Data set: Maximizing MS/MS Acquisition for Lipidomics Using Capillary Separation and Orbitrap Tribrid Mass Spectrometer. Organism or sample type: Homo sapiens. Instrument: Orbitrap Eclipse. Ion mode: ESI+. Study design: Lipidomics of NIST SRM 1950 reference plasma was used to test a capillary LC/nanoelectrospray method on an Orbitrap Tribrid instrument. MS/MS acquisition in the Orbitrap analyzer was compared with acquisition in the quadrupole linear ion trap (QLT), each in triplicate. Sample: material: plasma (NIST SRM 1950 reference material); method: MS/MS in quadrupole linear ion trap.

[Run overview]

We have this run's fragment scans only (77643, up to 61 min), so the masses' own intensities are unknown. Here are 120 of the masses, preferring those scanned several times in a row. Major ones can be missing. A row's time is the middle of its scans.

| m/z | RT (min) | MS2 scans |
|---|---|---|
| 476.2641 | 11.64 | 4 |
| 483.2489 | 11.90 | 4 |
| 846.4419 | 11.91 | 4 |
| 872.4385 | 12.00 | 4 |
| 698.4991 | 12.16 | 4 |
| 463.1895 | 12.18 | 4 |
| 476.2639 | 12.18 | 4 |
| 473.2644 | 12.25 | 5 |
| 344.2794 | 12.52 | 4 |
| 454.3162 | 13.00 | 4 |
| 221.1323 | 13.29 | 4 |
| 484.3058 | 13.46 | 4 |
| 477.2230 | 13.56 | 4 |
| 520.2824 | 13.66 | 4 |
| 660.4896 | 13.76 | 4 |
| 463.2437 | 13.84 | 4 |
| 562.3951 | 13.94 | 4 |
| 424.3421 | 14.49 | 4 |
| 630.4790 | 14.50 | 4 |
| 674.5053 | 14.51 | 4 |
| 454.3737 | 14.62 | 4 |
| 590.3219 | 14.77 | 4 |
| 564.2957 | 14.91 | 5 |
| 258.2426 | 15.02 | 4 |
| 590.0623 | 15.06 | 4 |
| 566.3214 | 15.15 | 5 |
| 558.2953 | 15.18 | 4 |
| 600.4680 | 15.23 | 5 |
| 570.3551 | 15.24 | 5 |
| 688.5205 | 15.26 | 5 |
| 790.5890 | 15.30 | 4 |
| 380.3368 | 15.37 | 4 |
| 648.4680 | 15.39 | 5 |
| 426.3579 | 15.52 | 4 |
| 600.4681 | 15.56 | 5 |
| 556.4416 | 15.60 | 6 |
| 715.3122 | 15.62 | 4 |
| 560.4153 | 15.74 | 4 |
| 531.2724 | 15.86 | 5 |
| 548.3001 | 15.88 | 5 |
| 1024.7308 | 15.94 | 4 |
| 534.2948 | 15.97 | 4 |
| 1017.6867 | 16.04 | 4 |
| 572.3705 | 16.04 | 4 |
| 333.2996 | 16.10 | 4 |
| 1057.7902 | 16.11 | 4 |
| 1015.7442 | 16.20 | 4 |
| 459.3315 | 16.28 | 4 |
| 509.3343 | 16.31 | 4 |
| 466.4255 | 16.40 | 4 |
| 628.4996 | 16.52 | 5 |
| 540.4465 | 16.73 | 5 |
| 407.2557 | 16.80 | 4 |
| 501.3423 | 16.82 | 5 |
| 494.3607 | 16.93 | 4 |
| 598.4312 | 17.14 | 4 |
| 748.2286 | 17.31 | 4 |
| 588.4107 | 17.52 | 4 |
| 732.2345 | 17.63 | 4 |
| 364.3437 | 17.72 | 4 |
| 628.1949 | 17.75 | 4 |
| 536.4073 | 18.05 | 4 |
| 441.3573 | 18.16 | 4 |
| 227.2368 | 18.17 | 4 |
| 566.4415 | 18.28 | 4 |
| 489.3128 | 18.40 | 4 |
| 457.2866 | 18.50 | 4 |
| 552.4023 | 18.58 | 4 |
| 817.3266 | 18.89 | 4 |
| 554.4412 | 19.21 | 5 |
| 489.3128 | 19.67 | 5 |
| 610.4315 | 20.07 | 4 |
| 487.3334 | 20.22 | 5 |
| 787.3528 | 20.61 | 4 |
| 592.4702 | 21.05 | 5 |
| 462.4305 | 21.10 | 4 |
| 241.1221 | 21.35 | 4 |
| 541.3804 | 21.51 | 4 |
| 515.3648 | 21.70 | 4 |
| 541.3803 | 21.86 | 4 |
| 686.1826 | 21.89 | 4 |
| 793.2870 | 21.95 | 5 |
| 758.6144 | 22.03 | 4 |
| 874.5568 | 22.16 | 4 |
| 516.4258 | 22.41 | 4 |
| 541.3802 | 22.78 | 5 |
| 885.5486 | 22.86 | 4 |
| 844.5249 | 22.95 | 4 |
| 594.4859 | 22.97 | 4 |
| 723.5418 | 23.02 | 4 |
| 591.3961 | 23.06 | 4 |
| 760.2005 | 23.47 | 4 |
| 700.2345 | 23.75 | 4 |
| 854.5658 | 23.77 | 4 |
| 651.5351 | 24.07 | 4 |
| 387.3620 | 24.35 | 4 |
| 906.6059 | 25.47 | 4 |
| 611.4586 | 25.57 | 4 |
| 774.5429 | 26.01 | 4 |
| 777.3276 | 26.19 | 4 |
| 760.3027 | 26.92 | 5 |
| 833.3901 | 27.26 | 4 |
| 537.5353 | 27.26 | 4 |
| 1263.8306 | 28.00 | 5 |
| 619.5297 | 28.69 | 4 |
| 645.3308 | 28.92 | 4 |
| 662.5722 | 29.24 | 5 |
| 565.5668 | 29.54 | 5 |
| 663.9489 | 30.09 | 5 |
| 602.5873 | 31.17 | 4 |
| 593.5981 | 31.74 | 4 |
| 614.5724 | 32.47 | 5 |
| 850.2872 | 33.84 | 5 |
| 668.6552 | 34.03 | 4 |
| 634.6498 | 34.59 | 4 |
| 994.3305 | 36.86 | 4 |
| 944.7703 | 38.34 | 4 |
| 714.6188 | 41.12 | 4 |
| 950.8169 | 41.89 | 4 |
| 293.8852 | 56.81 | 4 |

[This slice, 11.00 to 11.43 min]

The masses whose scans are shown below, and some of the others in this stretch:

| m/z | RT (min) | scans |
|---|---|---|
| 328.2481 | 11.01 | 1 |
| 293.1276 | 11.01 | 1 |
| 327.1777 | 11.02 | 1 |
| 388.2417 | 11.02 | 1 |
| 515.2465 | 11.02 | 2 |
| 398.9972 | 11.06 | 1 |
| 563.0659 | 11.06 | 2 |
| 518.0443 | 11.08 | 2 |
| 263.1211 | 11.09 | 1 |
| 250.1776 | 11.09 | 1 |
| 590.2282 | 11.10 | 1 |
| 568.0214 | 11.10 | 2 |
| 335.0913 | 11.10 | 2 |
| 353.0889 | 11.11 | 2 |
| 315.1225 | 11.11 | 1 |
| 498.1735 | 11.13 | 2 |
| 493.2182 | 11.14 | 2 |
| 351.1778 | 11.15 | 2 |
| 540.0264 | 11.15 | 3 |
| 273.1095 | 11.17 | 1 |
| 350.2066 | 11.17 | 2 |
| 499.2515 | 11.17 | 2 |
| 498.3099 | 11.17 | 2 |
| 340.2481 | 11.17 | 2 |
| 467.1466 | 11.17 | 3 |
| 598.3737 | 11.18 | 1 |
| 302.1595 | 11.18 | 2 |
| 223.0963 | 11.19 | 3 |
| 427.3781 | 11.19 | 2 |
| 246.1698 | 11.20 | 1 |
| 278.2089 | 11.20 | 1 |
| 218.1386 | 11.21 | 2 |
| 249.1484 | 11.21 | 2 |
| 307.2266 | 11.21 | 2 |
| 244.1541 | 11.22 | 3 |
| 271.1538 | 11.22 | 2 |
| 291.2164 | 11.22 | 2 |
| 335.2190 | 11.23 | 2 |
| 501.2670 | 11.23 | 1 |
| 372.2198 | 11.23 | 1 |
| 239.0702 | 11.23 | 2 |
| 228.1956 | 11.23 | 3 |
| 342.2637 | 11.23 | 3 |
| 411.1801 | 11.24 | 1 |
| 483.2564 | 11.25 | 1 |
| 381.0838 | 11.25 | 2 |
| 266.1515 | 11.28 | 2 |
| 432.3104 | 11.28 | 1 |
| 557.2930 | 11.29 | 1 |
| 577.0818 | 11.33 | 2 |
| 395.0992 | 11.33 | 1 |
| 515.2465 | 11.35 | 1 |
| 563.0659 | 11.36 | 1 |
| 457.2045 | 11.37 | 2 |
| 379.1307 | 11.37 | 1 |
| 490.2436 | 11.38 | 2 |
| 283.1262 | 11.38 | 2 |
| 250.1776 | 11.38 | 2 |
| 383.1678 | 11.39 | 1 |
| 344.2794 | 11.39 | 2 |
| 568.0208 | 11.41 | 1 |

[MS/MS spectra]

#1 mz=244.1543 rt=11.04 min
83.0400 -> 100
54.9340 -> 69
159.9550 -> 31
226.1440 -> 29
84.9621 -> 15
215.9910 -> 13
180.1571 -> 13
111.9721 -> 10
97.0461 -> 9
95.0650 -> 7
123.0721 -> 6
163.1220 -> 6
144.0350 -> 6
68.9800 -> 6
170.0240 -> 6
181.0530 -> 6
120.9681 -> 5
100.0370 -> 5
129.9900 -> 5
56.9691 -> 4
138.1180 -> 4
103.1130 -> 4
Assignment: Losses from the precursor: H2O to 226.1440. Tentative composition C12H22NO4+. Some main peaks are unassigned, so the spectrum may be mixed.

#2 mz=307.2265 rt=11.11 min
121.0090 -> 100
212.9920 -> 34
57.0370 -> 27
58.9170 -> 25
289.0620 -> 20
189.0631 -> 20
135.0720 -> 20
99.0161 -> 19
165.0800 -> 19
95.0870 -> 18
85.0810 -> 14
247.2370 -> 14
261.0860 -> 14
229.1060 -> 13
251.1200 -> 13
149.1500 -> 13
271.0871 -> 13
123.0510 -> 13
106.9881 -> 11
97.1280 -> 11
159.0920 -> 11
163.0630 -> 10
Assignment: Tentative composition C19H31O3+. A better scan would help confirm this.

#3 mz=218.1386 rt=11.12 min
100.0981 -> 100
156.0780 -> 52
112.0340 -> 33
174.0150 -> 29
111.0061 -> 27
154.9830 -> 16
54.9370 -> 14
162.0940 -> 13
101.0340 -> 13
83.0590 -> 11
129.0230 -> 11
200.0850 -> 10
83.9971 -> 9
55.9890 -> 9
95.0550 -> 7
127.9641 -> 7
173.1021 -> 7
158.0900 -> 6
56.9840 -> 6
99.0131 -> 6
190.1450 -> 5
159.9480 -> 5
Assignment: Tentative composition C10H20NO4+.

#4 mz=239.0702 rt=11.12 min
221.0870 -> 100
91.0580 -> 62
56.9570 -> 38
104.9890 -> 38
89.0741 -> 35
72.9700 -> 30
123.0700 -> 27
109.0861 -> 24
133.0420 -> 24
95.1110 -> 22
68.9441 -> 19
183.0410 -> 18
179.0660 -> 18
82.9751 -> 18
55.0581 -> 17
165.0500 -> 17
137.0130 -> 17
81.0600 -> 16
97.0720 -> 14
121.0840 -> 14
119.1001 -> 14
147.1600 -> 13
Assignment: No confident match or formula.

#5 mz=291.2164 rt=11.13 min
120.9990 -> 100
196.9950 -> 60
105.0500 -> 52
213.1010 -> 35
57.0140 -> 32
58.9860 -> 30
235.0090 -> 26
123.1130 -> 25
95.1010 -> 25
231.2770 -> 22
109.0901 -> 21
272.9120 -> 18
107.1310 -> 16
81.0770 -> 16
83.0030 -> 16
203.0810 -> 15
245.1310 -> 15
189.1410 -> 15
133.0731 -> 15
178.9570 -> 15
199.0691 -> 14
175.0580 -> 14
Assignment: No annotation.

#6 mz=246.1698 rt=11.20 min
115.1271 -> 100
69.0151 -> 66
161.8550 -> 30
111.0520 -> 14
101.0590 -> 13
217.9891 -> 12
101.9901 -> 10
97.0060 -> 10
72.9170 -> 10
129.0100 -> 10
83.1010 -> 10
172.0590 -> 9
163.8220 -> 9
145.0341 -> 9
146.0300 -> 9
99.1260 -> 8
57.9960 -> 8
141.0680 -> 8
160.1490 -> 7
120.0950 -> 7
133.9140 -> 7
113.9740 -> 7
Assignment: Tentative composition C12H24NO4+. Some main peaks are unassigned, so the spectrum may be mixed.

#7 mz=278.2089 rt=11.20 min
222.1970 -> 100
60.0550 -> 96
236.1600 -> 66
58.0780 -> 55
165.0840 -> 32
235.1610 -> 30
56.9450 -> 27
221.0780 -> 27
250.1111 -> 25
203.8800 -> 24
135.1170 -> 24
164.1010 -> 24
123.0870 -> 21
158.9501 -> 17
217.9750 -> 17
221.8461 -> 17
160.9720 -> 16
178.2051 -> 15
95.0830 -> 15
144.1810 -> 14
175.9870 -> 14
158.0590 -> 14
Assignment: Tentative composition C15H29NNaO2+. Another ion of the same compound would help confirm this.

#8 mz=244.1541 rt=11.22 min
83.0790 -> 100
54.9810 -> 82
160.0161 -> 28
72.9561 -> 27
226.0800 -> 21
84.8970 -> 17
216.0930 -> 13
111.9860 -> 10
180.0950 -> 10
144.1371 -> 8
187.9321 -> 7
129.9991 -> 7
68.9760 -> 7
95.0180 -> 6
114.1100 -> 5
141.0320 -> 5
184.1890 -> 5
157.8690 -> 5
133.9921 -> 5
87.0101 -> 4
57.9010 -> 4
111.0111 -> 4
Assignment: Tentative composition C12H22NO4+. A better scan would help confirm this. Some main peaks are unassigned, so the spectrum may be mixed.

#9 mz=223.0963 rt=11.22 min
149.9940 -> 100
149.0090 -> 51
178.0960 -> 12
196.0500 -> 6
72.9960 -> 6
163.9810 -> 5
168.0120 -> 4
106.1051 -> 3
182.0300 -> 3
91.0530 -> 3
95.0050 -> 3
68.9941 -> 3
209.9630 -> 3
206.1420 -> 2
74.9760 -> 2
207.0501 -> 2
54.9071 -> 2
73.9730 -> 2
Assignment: Tentative composition C12H15O4+.

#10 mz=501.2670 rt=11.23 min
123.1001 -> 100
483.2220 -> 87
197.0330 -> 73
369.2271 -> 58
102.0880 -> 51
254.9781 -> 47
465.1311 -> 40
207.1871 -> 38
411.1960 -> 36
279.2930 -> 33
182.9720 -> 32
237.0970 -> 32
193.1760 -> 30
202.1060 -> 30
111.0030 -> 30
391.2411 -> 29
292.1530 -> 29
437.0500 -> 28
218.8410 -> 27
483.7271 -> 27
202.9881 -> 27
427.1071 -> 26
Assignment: Unknown.

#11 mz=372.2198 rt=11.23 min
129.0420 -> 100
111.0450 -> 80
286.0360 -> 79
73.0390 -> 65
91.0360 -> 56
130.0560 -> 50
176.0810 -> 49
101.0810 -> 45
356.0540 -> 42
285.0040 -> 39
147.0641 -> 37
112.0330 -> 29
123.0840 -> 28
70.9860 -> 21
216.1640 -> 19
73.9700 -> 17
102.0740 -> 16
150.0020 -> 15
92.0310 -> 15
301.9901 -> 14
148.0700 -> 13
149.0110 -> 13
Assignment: No annotation.

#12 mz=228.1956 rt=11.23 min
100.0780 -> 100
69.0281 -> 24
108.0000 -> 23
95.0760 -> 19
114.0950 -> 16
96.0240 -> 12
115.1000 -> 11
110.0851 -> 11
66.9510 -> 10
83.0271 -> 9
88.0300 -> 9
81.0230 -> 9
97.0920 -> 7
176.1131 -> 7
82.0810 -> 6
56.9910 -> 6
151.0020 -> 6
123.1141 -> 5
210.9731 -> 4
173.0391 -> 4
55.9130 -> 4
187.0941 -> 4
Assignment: Tentative composition C13H26NO2+. Some main peaks are unassigned, so the spectrum may be mixed.

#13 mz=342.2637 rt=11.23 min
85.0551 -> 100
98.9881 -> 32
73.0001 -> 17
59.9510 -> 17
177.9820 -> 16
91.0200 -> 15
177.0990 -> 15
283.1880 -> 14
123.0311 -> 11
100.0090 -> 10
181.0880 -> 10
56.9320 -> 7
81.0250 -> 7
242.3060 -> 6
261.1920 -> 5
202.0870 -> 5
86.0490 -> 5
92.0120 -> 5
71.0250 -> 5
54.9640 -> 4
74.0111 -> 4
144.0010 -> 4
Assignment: Composition C19H36NO4+; not identified further. A better scan would help confirm this. Some main peaks are unassigned, so the spectrum may be mixed.

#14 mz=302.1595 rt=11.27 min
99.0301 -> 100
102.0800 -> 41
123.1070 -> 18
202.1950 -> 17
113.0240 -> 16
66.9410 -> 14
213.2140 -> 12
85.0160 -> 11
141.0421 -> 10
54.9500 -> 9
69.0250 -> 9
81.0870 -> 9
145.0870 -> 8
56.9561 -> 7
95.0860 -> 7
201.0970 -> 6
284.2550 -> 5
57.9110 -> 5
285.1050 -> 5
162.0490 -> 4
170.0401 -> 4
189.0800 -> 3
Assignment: Composition C14H24NO6+; not identified further. A better scan would help confirm this.

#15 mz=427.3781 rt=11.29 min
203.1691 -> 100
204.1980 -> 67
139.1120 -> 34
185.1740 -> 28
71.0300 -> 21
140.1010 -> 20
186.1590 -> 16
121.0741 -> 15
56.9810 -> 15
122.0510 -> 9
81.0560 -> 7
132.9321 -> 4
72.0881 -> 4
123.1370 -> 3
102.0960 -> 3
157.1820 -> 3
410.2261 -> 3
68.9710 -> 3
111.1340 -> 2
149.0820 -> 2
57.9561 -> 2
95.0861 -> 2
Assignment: Tentative composition C26H51O4+. Some main peaks are unassigned, so the spectrum may be mixed.

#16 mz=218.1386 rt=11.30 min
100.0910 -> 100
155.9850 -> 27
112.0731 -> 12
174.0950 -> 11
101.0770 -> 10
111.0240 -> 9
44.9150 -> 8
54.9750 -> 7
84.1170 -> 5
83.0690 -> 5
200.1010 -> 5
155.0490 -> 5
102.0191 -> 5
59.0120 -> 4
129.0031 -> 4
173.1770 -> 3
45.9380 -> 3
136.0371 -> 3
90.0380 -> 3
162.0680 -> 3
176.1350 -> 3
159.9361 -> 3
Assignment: Fragment formulas: 102.0191 C3H4NO3+, 59.0120 C2H3O2+. Tentative composition C10H20NO4+. Some main peaks are unassigned, so the spectrum may be mixed.

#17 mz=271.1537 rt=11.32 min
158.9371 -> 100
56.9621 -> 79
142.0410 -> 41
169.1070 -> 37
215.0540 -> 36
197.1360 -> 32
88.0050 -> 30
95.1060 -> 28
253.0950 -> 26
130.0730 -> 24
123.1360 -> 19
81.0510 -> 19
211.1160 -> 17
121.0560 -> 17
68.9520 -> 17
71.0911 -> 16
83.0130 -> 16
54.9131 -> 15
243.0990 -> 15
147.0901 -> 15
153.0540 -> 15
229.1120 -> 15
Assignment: Not annotated.

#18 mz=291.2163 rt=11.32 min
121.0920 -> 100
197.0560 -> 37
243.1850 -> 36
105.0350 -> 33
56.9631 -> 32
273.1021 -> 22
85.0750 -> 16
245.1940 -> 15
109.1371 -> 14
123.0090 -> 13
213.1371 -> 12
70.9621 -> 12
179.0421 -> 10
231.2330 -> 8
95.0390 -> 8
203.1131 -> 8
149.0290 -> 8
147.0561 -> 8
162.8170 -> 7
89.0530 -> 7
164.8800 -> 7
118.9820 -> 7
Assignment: Unknown.

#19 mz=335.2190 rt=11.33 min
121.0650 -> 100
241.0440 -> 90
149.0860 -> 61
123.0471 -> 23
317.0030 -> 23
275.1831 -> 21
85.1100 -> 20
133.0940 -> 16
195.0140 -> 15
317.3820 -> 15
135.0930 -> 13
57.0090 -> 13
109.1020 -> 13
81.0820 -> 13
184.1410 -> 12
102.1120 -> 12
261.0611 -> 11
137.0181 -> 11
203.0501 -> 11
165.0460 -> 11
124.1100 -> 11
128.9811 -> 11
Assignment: Tentative composition C18H32NaO4+. Another ion of the same compound would help confirm this.

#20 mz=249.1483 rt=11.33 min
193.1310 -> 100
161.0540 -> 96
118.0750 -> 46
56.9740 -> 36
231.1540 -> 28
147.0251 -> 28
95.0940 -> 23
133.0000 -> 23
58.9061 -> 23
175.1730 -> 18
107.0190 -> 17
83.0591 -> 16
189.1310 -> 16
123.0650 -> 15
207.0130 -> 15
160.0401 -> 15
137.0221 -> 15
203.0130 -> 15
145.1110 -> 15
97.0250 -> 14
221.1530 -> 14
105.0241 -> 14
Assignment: Losses from the precursor: CO to 221.1530. Assigned product ions: 221.1530 C14H21O2+, 137.0221 C7H5O3+. Tentative composition C15H21O3+. Some main peaks are unassigned, so the spectrum may be mixed.

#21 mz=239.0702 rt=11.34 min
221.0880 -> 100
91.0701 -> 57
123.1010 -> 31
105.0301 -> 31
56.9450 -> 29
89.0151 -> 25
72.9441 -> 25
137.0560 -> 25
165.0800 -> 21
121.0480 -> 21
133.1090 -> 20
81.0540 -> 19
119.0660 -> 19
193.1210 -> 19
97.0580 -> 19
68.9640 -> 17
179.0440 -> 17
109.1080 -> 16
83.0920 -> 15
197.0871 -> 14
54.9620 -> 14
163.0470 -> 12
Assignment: No confident match or formula.

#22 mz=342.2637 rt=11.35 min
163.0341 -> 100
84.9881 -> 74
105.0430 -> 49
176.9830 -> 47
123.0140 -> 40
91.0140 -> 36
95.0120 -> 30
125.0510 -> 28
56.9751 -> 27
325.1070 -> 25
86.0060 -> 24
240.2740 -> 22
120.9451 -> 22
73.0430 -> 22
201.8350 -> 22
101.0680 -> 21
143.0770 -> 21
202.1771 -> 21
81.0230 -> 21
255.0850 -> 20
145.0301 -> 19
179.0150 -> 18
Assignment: Composition C19H36NO4+; not identified further. A better scan would help confirm this. Some main peaks are unassigned, so the spectrum may be mixed.

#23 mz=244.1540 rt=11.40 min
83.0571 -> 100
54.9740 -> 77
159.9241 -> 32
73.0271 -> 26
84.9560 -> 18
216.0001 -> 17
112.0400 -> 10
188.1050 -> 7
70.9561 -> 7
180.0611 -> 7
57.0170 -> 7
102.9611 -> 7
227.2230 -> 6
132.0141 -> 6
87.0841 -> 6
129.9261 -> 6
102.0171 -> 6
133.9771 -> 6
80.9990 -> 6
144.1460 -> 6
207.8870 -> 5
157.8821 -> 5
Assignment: Tentative composition C12H22NO4+. A better scan would help confirm this.

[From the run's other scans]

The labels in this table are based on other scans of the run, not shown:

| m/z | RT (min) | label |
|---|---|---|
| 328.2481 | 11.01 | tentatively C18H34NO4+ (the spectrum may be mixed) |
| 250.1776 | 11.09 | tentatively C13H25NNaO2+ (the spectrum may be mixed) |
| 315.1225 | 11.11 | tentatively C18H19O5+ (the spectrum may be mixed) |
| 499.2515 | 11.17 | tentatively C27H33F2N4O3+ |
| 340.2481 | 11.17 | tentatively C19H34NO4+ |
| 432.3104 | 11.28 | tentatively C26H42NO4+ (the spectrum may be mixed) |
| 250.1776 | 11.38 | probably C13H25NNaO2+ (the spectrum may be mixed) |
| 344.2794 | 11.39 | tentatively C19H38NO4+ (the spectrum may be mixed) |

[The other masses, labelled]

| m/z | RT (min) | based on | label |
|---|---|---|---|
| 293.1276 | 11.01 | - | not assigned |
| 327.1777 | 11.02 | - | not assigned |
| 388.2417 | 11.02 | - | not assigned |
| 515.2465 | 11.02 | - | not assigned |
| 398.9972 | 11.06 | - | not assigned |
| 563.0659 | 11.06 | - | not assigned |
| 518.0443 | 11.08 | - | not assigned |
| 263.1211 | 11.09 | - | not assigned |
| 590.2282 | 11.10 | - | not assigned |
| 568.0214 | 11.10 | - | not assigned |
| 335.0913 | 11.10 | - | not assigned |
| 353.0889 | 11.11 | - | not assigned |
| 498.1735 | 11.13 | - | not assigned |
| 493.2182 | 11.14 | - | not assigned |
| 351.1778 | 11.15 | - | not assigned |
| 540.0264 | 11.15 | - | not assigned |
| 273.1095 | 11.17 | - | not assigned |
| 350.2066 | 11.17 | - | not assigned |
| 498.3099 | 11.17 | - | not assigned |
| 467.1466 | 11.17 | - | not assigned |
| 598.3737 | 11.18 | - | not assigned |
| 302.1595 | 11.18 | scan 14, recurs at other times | probably C14H24NO6+ (perhaps background, or a peak's tail) |
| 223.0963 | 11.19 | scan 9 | tentatively C12H15O4+ |
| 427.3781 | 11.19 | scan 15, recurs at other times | tentatively C26H51O4+ (the spectrum may be mixed) (perhaps background, or a peak's tail) |
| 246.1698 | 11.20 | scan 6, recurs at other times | tentatively C12H24NO4+ (the spectrum may be mixed) (perhaps background, or a peak's tail) |
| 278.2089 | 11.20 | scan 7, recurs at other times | tentatively C15H29NNaO2+ (perhaps background, or a peak's tail) |
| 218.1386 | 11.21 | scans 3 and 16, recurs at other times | tentatively C10H20NO4+ (perhaps background, or a peak's tail) |
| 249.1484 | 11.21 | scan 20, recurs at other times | tentatively C15H21O3+ (the spectrum may be mixed) (perhaps background, or a peak's tail) |
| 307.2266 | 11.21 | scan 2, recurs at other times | tentatively C19H31O3+ (perhaps background, or a peak's tail) |
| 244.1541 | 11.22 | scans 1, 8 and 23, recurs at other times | tentatively C12H22NO4+ (the spectrum may be mixed) (perhaps background, or a peak's tail) |
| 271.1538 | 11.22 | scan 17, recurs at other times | not assigned (perhaps background, or a peak's tail) |
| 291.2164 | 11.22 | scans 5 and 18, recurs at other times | not assigned (perhaps background, or a peak's tail) |
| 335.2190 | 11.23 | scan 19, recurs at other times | tentatively C18H32NaO4+ (perhaps background, or a peak's tail) |
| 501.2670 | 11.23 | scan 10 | not assigned |
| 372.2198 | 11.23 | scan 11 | not assigned |
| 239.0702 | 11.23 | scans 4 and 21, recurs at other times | not assigned (perhaps background, or a peak's tail) |
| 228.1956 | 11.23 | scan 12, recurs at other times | tentatively C13H26NO2+ (the spectrum may be mixed) (perhaps background, or a peak's tail) |
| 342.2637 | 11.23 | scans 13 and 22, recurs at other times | probably C19H36NO4+ (the spectrum may be mixed) (perhaps background, or a peak's tail) |
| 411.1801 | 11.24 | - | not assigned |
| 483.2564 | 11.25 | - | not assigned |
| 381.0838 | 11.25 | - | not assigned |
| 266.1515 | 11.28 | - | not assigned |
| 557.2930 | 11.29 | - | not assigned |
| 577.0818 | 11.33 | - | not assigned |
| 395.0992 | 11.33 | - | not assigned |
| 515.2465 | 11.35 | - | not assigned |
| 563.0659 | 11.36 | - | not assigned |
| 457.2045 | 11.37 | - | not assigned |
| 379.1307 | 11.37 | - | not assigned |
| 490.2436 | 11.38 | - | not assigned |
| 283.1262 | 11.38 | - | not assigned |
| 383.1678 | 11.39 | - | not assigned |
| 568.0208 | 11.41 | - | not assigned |